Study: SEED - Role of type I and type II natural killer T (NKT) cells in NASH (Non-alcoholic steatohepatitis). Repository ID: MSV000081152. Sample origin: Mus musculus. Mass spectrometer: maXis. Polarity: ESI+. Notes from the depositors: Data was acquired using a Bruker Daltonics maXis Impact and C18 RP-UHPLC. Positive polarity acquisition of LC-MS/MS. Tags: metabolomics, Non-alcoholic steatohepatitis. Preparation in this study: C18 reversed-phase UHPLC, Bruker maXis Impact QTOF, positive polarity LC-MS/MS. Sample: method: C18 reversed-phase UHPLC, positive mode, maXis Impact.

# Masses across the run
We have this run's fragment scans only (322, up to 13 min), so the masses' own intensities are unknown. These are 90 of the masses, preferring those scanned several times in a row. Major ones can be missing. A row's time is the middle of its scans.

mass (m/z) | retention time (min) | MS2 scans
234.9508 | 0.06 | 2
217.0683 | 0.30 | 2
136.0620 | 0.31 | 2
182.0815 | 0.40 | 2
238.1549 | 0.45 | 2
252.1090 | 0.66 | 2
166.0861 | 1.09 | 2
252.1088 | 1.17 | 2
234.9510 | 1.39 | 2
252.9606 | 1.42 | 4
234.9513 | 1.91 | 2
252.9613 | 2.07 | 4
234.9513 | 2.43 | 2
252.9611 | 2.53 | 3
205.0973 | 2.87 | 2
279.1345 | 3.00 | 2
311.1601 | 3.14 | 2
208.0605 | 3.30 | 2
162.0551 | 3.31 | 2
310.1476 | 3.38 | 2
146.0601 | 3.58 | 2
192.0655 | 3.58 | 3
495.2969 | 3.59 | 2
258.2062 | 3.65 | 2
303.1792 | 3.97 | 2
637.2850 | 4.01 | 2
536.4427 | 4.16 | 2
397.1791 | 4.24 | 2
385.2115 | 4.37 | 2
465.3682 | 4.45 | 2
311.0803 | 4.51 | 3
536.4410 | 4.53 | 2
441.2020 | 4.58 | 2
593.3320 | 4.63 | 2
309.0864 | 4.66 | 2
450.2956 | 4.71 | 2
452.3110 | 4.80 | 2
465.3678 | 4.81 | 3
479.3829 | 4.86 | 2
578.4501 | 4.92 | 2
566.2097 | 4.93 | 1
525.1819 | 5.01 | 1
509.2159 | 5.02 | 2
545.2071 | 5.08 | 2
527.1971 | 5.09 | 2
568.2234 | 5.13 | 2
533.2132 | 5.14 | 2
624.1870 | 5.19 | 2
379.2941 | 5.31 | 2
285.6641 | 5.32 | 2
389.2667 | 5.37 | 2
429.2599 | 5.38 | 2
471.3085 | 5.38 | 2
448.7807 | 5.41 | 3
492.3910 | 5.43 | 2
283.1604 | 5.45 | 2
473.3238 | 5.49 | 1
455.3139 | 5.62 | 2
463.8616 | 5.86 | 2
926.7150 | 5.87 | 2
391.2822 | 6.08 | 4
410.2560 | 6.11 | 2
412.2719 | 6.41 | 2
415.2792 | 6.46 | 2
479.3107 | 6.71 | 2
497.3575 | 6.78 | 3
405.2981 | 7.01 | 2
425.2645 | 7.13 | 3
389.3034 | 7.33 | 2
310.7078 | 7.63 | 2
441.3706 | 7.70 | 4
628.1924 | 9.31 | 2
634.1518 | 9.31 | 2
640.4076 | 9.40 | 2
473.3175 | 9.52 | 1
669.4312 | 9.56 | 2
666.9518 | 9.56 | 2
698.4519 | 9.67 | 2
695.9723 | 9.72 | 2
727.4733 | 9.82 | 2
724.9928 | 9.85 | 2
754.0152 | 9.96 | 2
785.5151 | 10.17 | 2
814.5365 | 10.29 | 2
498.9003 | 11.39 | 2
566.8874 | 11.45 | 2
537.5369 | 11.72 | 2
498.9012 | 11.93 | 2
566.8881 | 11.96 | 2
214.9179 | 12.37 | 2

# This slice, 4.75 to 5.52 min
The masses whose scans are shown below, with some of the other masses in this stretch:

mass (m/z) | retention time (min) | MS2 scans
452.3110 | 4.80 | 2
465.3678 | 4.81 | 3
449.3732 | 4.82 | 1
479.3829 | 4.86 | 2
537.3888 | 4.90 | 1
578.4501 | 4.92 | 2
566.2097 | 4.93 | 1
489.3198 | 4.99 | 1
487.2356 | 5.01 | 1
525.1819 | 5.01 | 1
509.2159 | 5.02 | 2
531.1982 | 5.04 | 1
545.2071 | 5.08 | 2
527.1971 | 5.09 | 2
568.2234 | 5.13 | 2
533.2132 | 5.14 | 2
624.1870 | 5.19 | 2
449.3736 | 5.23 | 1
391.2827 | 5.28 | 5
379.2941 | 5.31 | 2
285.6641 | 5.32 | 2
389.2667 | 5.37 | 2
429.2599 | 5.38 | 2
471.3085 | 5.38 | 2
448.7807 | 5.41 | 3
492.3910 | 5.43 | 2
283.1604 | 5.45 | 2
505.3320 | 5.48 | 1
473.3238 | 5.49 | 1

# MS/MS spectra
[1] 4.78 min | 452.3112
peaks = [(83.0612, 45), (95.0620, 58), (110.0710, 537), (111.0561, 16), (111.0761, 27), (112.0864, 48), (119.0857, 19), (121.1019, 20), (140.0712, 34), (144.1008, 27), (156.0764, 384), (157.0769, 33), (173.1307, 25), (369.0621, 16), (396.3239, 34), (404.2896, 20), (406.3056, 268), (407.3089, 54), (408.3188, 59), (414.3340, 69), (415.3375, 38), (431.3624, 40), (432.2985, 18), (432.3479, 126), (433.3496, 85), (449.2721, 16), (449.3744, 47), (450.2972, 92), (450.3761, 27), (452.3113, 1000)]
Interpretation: Ion C24H42N3O5+, likely [M+H]+ of C24H41N3O5; structure open.
Possible structures for C24H41N3O5 [M+H]+ (probability): O=C(O)CCCCCCCCCCCCCCCCC(=O)NC(Cc1cnc[nH]1)C(=O)O (in silico): 21%; something else: 79%
Peaks: 83.0612: C4H7N2+; 95.0620: C5H7N2+; 110.0710: C5H8N3+; 112.0864: C5H10N3+; 140.0712: C7H10NO2+; 144.1008: C7H14NO2+; 156.0764: C6H10N3O2+; 173.1307: C13H17+; 396.3239: C22H42N3O3+ loss of C2O2; 406.3056: C23H40N3O3+ loss of CH2O2; 408.3188: C23H42N3O3+ loss of CO2; 452.3113: C24H42N3O5+ precursor

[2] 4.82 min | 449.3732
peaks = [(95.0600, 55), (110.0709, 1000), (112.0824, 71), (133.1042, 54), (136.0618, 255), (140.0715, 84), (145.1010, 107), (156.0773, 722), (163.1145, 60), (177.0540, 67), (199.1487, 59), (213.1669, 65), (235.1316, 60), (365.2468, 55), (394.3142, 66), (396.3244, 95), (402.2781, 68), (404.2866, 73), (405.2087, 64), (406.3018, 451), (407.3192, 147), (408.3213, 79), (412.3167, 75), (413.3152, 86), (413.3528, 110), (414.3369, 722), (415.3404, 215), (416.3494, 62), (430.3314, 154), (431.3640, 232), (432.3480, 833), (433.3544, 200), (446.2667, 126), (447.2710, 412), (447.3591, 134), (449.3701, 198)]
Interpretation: Best ion formula, uncertain: C27H49N2O3+.
Peaks: 95.0600: C5H7N2+; 140.0715: C7H10NO2+; 145.1010: C11H13+; 177.0540: C10H9O3+; 199.1487: C15H19+; 235.1316: C14H19O3+; 396.3244: C27H42NO+ loss of 2 H2O + NH3; 413.3528: C27H45N2O+ loss of 2 H2O; 414.3369: C27H44NO2+ loss of H2O + NH3; 431.3640: C27H47N2O2+ loss of H2O; 432.3480: C27H46NO3+ loss of NH3; 449.3701: C27H49N2O3+ precursor

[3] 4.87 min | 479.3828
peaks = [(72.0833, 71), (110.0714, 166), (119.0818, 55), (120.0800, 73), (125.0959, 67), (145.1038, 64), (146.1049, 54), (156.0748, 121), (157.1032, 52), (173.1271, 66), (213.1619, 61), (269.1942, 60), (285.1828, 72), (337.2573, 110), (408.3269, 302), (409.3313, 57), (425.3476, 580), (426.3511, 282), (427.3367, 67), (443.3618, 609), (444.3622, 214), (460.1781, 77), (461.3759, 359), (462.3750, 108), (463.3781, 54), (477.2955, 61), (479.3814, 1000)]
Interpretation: Likely Putrescine-CA, CC(CCC(=O)NCCCCN)C1CCC2C3C(O)CC4CC(O)CCC4(C)C3CC(O)C12C or a close isomer (C28H50N2O4, [M+H]+). Likely class: Steroids and steroid derivatives.
Possible structures for C28H50N2O4 [M+H]+ (probability): Putrescine-CA, CC(CCC(=O)NCCCCN)C1CCC2C3C(O)CC4CC(O)CCC4(C)C3CC(O)C12C: 47%; CC(CCC(=O)NCCCCN)C1CCC2C3C(O)C(O)C4CC(O)CCC4(C)C3CCC12C (in silico): 3%; something else: 50%
Peaks: 119.0818: C4H11N2O2+; 120.0800: C8H10N+; 125.0959: C8H13O+; 173.1271: C8H17N2O2+; 285.1828: C14H25N2O4+; 408.3269: C28H42NO+; 427.3367: C27H43N2O2+; 443.3618: C28H47N2O2+ loss of 2 H2O; 461.3759: C28H49N2O3+ loss of H2O; 479.3814: C28H51N2O4+ precursor

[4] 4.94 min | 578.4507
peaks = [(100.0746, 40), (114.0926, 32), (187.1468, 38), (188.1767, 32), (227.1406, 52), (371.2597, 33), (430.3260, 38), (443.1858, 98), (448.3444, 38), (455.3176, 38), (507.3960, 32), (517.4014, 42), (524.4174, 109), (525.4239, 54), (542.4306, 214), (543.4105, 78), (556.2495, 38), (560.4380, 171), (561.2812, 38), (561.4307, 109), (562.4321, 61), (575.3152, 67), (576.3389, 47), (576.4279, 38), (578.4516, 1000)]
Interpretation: Ion C33H60N3O5+, likely [M+H]+ of C33H59N3O5; structure open. Likely class: Steroids and steroid derivatives. This scan alone may not settle the call.
Possible structures for C33H59N3O5 [M+H]+ (probability): CC(=O)NCCCCNCCCNC(=O)CCC(C)C1CCC2C3C(O)C(O)C4CC(O)CCC4(C)C3CCC12C: 17%; N-acetyl-spermidine-CA, CC(=O)NCCCCNCCCNC(=O)CCC(C)C1CCC2C3C(O)CC4CC(O)CCC4(C)C3CC(O)C12C: 17%; CC(=O)NCCCNCCCCNC(=O)CCC(C)C1CCC2C3C(O)CC4CC(O)CCC4(C)C3CC(O)C12C (in silico): 12%; something else: 54%
Peaks: 100.0746: C5H10NO+; 114.0926: C6H12NO+; 187.1468: C14H19+; 188.1767: C9H22N3O+; 430.3260: C22H44N3O5+; 448.3444: C27H46NO4+; 507.3960: C33H51N2O2+; 517.4014: C31H53N2O4+ loss of C2H7NO; 524.4174: C33H54N3O2+ loss of 3 H2O; 525.4239: C30H57N2O5+ loss of C3H3N; 542.4306: C33H56N3O3+ loss of 2 H2O; 543.4105: C33H55N2O4+ loss of H2O + NH3; 560.4380: C33H58N3O4+ loss of H2O; 561.4307: C33H57N2O5+ loss of NH3; 578.4516: C33H60N3O5+ precursor

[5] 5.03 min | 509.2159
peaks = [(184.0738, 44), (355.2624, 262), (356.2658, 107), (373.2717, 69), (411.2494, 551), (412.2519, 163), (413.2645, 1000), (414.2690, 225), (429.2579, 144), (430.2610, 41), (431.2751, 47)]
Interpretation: Best ion formula, uncertain: C24H38NaO8S+. Likely class: Steroids and steroid derivatives.
Possible structures for C24H38O8S [M+Na]+ (probability): CC(CCC(=O)O)C1CCC2C3C(OS(=O)(=O)O)CC4CC(=O)CCC4(C)C3CC(O)C12C: 35%; something else: 65%
Peaks: 355.2624: C22H36NaO2+; 373.2717: C22H38NaO3+; 411.2494: C24H36NaO4+ loss of H2O4S; 413.2645: C24H38NaO4+ loss of O4S; 429.2579: C24H38NaO5+ loss of SO3

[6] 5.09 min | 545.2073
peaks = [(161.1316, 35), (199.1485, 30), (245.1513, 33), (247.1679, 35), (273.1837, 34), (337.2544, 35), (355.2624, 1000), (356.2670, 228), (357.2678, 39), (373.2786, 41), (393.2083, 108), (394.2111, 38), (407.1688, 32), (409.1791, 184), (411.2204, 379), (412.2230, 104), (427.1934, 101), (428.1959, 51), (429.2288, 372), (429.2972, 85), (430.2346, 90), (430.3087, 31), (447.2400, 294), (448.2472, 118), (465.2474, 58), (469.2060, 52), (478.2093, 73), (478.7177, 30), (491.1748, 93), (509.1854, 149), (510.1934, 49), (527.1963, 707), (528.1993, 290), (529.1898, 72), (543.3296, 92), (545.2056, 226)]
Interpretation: Losses from the precursor: H2O to 527.1963, 2 H2O to 509.1854. Ranked ion formulas (unconfirmed): C26H38KN2O6S+, score 0.12. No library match.

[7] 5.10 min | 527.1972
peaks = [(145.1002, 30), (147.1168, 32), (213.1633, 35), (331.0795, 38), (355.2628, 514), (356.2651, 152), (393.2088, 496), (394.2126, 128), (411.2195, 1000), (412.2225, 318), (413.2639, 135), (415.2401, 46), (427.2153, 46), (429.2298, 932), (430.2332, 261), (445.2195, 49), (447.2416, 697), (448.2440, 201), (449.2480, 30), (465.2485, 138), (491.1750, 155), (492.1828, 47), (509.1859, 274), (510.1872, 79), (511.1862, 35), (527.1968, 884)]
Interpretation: Losses from the precursor: H2O to 509.1859, 2 H2O to 491.1750, SO3 to 447.2416. Ranked ion formulas (unconfirmed): C25H37O8P2+, score 0.37. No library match.

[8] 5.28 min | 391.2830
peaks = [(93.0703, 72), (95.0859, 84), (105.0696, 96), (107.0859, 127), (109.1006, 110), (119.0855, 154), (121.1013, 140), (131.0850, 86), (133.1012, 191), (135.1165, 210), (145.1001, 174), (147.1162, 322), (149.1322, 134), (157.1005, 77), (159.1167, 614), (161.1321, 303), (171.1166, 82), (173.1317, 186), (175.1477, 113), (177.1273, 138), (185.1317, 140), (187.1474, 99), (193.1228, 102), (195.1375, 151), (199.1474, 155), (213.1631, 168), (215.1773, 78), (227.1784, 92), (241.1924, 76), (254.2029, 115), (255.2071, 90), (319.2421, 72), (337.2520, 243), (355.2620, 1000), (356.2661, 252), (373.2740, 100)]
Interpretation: Ion C24H39O4+, likely [M+H]+ of C24H38O4; structure open. Likely class: Steroids and steroid derivatives.
Possible structures (probability): CC(CCC(=O)O)C1CCC2C3CC(=O)C4CC(O)CCC4(C)C3CCC12C as [M+H]+: 16%; 3beta,7beta-Dihydroxychol-5-en-24-oic Acid, CC(CCC(=O)O)C1CCC2C3C(O)C=C4CC(O)CCC4(C)C3CCC12C as [M+H]+: 6%; Muricholic acid, CC(CCC(=O)O)C1CCC2C3C(O)C(O)C4CC(O)CCC4(C)C3CCC12C as [M+H-H2O]+: 4%; 12alpha-hydroxy-3-oxo-5beta-cholan-24-oate, CC(CCC(=O)O)C1CCC2C3CCC4CC(=O)CCC4(C)C3CC(O)C12C as [M+H]+: 4%; something else: 70%
Peaks: 93.0703: C7H9+; 95.0859: C7H11+; 105.0696: C8H9+; 107.0859: C8H11+; 109.1006: C8H13+; 119.0855: C9H11+; 121.1013: C9H13+; 131.0850: C10H11+; 133.1012: C10H13+; 135.1165: C10H15+; 145.1001: C11H13+; 147.1162: C11H15+; 149.1322: C11H17+; 157.1005: C12H13+; 159.1167: C12H15+; 161.1321: C12H17+; 171.1166: C13H15+; 173.1317: C13H17+; 175.1477: C13H19+; 177.1273: C12H17O+; 185.1317: C14H17+; 187.1474: C14H19+; 193.1228: C12H17O2+; 195.1375: C12H19O2+; 199.1474: C15H19+; 213.1631: C16H21+; 215.1773: C16H23+; 227.1784: C17H23+; 241.1924: C18H25+; 319.2421: C24H31+; 337.2520: C24H33O+ loss of 3 H2O; 355.2620: C24H35O2+ loss of 2 H2O; 373.2740: C24H37O3+ loss of H2O

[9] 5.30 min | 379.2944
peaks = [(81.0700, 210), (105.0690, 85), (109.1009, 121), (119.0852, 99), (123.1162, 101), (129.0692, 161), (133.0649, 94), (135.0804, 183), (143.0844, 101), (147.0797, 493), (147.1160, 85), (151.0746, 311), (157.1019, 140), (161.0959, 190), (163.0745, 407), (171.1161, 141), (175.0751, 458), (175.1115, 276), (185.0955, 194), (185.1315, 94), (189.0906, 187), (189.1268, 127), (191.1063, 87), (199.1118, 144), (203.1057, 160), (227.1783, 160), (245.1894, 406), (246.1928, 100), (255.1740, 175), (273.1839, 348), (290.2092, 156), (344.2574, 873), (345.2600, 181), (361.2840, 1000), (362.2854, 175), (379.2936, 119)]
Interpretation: Best ion formula, uncertain: C22H39N2O3+.
Peaks: 81.0700: C6H9+; 105.0690: C8H9+; 109.1009: C8H13+; 119.0852: C9H11+; 123.1162: C9H15+; 129.0692: C10H9+; 133.0649: C9H9O+; 135.0804: C9H11O+; 143.0844: C11H11+; 147.0797: C10H11O+; 147.1160: C11H15+; 151.0746: C9H11O2+; 157.1019: C12H13+; 161.0959: C11H13O+; 163.0745: C10H11O2+; 171.1161: C13H15+; 175.0751: C11H11O2+; 175.1115: C12H15O+; 185.0955: C13H13O+; 185.1315: C14H17+; 189.0906: C12H13O2+; 189.1268: C13H17O+; 191.1063: C12H15O2+; 199.1118: C14H15O+; 203.1057: C13H15O2+; 245.1894: C17H25O+; 290.2092: C18H28NO2+ loss of C4H11NO; 344.2574: C22H34NO2+ loss of H2O + NH3; 361.2840: C22H37N2O2+ loss of H2O; 379.2936: C22H39N2O3+ precursor

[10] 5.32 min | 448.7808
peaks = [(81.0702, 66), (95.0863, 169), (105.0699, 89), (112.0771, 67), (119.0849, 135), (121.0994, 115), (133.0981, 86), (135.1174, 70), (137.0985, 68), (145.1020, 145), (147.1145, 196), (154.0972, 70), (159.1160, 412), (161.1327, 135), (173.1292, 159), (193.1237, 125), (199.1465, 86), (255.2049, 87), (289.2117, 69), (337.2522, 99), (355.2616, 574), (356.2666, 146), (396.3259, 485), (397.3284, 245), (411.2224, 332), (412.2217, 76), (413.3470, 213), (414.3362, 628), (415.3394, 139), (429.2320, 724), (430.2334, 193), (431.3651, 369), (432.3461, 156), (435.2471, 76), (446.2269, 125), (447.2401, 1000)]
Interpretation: By mass alone: 135.1174 C10H15+, 95.0863 C7H11+. No confident formula. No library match.

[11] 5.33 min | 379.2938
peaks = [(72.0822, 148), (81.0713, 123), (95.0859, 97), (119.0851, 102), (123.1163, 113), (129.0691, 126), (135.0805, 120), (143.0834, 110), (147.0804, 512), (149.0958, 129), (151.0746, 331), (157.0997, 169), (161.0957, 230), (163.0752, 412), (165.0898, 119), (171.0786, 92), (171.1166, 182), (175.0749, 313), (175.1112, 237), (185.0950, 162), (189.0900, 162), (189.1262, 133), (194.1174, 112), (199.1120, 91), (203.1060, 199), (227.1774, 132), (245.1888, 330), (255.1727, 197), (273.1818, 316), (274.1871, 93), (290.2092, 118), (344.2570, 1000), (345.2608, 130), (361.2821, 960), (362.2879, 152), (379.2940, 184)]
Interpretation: Best ion formula, uncertain: C22H39N2O3+.
Peaks: 72.0822: C4H10N+; 81.0713: C6H9+; 95.0859: C7H11+; 119.0851: C9H11+; 123.1163: C9H15+; 129.0691: C10H9+; 135.0805: C9H11O+; 147.0804: C10H11O+; 149.0958: C10H13O+; 151.0746: C9H11O2+; 157.0997: C12H13+; 161.0957: C11H13O+; 163.0752: C10H11O2+; 165.0898: C10H13O2+; 171.0786: C12H11O+; 171.1166: C13H15+; 175.0749: C11H11O2+; 175.1112: C12H15O+; 185.0950: C13H13O+; 189.0900: C12H13O2+; 189.1262: C13H17O+; 194.1174: C11H16NO2+; 199.1120: C14H15O+; 203.1060: C13H15O2+; 227.1774: C12H23N2O2+; 245.1888: C17H25O+; 255.1727: C13H23N2O3+; 290.2092: C18H28NO2+ loss of C4H11NO; 344.2570: C22H34NO2+ loss of H2O + NH3; 361.2821: C22H37N2O2+ loss of H2O; 379.2940: C22H39N2O3+ precursor

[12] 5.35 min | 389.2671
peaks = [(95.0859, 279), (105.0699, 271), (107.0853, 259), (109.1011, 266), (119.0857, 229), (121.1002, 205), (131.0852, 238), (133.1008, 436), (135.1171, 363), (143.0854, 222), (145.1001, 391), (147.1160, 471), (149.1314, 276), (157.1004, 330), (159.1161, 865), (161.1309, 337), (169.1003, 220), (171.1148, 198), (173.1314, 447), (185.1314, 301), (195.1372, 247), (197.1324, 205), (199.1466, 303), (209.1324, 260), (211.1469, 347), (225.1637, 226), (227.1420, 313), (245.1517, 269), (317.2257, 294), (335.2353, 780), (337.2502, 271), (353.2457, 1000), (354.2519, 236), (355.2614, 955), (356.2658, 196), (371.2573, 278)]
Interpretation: Composition C24H37O4+; not identified further. Likely class: Steroids and steroid derivatives.
Peaks: 95.0859: C7H11+; 105.0699: C8H9+; 107.0853: C8H11+; 109.1011: C8H13+; 119.0857: C9H11+; 121.1002: C9H13+; 131.0852: C10H11+; 133.1008: C10H13+; 135.1171: C10H15+; 143.0854: C11H11+; 145.1001: C11H13+; 147.1160: C11H15+; 149.1314: C11H17+; 157.1004: C12H13+; 159.1161: C12H15+; 161.1309: C12H17+; 169.1003: C13H13+; 171.1148: C13H15+; 173.1314: C13H17+; 185.1314: C14H17+; 195.1372: C12H19O2+; 197.1324: C15H17+; 199.1466: C15H19+; 209.1324: C16H17+; 211.1469: C16H19+; 225.1637: C17H21+; 227.1420: C16H19O+; 245.1517: C16H21O2+; 317.2257: C24H29+; 335.2353: C24H31O+ loss of 3 H2O; 353.2457: C24H33O2+ loss of 2 H2O; 371.2573: C24H35O3+ loss of H2O

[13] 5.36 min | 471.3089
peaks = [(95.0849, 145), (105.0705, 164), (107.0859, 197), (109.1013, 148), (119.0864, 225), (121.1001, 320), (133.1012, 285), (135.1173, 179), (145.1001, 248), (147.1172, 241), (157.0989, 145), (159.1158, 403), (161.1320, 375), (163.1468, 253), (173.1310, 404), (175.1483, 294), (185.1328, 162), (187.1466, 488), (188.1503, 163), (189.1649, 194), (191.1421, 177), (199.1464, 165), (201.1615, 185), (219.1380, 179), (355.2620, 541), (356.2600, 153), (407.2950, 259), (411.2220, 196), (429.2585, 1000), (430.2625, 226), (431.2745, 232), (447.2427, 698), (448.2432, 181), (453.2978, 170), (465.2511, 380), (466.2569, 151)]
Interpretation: Best ion formula, uncertain: C29H43O5+.
Peaks: 95.0849: C7H11+; 105.0705: C8H9+; 107.0859: C8H11+; 109.1013: C8H13+; 119.0864: C9H11+; 121.1001: C9H13+; 133.1012: C10H13+; 135.1173: C10H15+; 145.1001: C11H13+; 147.1172: C11H15+; 159.1158: C12H15+; 161.1320: C12H17+; 163.1468: C12H19+; 173.1310: C13H17+; 175.1483: C13H19+; 185.1328: C14H17+; 187.1466: C14H19+; 189.1649: C14H21+; 191.1421: C13H19O+; 199.1464: C15H19+; 201.1615: C15H21+; 219.1380: C14H19O2+; 355.2620: C24H35O2+; 407.2950: C28H39O2+ loss of CH2O2 + H2O; 429.2585: C26H37O5+ loss of C3H6; 431.2745: C26H39O5+ loss of C3H4; 453.2978: C29H41O4+ loss of H2O

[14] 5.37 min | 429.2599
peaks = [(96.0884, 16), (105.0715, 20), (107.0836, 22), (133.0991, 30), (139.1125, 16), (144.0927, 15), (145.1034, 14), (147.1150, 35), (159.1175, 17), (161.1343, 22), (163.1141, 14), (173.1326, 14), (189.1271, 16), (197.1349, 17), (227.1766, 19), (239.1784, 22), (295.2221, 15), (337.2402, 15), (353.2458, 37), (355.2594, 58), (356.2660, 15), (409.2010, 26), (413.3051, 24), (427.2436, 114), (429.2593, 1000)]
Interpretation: Best ion formula, uncertain: C24H38NaO5+.
Peaks: 105.0715: C8H9+; 139.1125: C9H15O+; 159.1175: C12H15+; 173.1326: C13H17+; 189.1271: C13H17O+; 295.2221: C16H32NaO3+; 337.2402: C20H33O4+ loss of C4H5NaO; 355.2594: C22H36NaO2+ loss of C2H2O3; 429.2593: C24H38NaO5+ precursor

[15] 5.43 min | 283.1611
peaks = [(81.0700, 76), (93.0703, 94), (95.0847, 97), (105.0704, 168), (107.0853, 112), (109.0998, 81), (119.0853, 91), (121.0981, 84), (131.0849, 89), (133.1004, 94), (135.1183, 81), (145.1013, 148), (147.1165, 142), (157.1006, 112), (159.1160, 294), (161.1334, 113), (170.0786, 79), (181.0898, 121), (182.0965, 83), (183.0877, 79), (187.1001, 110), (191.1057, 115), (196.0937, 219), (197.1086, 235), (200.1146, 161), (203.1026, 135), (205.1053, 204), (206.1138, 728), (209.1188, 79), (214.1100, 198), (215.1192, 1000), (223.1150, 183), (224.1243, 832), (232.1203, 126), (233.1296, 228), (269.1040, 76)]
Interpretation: By mass alone: 135.1183 C10H15+. No confident formula. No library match.

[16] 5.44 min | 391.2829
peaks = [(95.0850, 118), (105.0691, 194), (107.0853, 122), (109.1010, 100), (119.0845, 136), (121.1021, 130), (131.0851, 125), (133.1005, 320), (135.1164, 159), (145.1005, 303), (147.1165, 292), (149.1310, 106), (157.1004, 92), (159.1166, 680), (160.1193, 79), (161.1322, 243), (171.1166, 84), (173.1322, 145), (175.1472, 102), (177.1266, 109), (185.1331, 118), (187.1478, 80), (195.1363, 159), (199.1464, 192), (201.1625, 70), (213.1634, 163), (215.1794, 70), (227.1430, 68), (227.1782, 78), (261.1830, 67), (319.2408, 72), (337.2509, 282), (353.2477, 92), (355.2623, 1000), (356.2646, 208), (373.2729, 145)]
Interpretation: Ion C24H39O4+, likely [M+H]+ of C24H38O4; structure open. Likely class: Steroids and steroid derivatives.
Possible structures (probability): CC(CCC(=O)O)C1CCC2C3CC(=O)C4CC(O)CCC4(C)C3CCC12C as [M+H]+: 16%; 3beta,7beta-Dihydroxychol-5-en-24-oic Acid, CC(CCC(=O)O)C1CCC2C3C(O)C=C4CC(O)CCC4(C)C3CCC12C as [M+H]+: 6%; Muricholic acid, CC(CCC(=O)O)C1CCC2C3C(O)C(O)C4CC(O)CCC4(C)C3CCC12C as [M+H-H2O]+: 4%; 12alpha-hydroxy-3-oxo-5beta-cholan-24-oate, CC(CCC(=O)O)C1CCC2C3CCC4CC(=O)CCC4(C)C3CC(O)C12C as [M+H]+: 4%; something else: 70%
Peaks: 95.0850: C7H11+; 105.0691: C8H9+; 107.0853: C8H11+; 109.1010: C8H13+; 119.0845: C9H11+; 121.1021: C9H13+; 131.0851: C10H11+; 133.1005: C10H13+; 135.1164: C10H15+; 145.1005: C11H13+; 147.1165: C11H15+; 149.1310: C11H17+; 157.1004: C12H13+; 159.1166: C12H15+; 161.1322: C12H17+; 171.1166: C13H15+; 173.1322: C13H17+; 175.1472: C13H19+; 177.1266: C12H17O+; 185.1331: C14H17+; 187.1478: C14H19+; 195.1363: C12H19O2+; 199.1464: C15H19+; 201.1625: C15H21+; 213.1634: C16H21+; 215.1794: C16H23+; 227.1782: C17H23+; 261.1830: C17H25O2+; 319.2408: C24H31+; 337.2509: C24H33O+ loss of 3 H2O; 355.2623: C24H35O2+ loss of 2 H2O; 373.2729: C24H37O3+ loss of H2O

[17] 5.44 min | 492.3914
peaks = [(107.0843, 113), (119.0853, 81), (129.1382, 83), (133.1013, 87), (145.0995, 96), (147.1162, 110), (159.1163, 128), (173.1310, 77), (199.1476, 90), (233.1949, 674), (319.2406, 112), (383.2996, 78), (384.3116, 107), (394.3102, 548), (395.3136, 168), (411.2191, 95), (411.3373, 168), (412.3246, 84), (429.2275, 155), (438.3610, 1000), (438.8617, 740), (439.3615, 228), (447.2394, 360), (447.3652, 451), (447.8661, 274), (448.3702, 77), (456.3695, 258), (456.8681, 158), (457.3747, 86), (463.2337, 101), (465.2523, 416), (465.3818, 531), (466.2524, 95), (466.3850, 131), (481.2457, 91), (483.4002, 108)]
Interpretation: Losses from the precursor: HCN to 465.3818, 2 H2O to 456.3695, 3 H2O to 438.3610. By mass alone: 129.1382 C7H17N2+. No confident formula. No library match.

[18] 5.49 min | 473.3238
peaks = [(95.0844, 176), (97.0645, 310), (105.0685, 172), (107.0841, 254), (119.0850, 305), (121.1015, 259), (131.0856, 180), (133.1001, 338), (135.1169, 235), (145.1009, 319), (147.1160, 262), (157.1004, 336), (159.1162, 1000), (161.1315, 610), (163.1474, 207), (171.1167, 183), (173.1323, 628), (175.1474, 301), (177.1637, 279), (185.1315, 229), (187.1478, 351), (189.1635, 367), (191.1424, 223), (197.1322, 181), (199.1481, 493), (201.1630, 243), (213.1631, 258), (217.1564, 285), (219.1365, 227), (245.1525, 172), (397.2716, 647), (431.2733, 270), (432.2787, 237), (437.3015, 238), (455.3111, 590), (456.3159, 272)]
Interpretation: Composition C29H45O5+; not identified further.
Peaks: 95.0844: C7H11+; 97.0645: C6H9O+; 105.0685: C8H9+; 107.0841: C8H11+; 119.0850: C9H11+; 121.1015: C9H13+; 131.0856: C10H11+; 133.1001: C10H13+; 135.1169: C10H15+; 145.1009: C11H13+; 147.1160: C11H15+; 157.1004: C12H13+; 159.1162: C12H15+; 161.1315: C12H17+; 163.1474: C12H19+; 171.1167: C13H15+; 173.1323: C13H17+; 175.1474: C13H19+; 177.1637: C13H21+; 185.1315: C14H17+; 187.1478: C14H19+; 189.1635: C14H21+; 191.1424: C13H19O+; 197.1322: C15H17+; 199.1481: C15H19+; 201.1630: C15H21+; 213.1631: C16H21+; 217.1564: C15H21O+; 219.1365: C14H19O2+; 245.1525: C16H21O2+; 397.2716: C26H37O3+ loss of C3H8O2; 437.3015: C29H41O3+ loss of 2 H2O; 455.3111: C29H43O4+ loss of H2O

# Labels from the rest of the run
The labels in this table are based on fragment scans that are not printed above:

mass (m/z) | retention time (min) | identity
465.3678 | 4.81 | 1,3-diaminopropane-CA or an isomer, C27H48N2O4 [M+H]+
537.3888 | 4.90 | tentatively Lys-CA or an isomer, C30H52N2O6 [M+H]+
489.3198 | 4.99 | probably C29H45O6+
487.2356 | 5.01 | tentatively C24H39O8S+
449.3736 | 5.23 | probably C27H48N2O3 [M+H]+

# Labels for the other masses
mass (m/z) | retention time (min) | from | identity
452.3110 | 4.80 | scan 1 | probably C24H41N3O5 [M+H]+
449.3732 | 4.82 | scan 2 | tentatively C27H49N2O3+
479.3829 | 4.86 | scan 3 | likely Putrescine-CA or an isomer, C28H50N2O4 [M+H]+
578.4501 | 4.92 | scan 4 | probably C33H59N3O5 [M+H]+
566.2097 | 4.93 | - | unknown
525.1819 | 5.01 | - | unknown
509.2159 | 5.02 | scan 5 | tentatively C24H38NaO8S+
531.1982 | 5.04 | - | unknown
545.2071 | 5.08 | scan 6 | unknown
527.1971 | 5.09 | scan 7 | unknown
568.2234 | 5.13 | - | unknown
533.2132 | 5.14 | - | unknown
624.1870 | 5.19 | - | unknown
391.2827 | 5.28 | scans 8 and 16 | probably C24H38O4 [M+H]+
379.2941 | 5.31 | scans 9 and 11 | tentatively C22H39N2O3+
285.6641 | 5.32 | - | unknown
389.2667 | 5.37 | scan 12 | C24H37O4+
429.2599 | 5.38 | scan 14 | tentatively C24H38NaO5+
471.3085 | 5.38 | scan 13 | tentatively C29H43O5+
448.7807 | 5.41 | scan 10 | unknown
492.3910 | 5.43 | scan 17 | unknown
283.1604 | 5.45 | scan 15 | unknown
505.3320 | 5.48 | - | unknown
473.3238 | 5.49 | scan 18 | C29H45O5+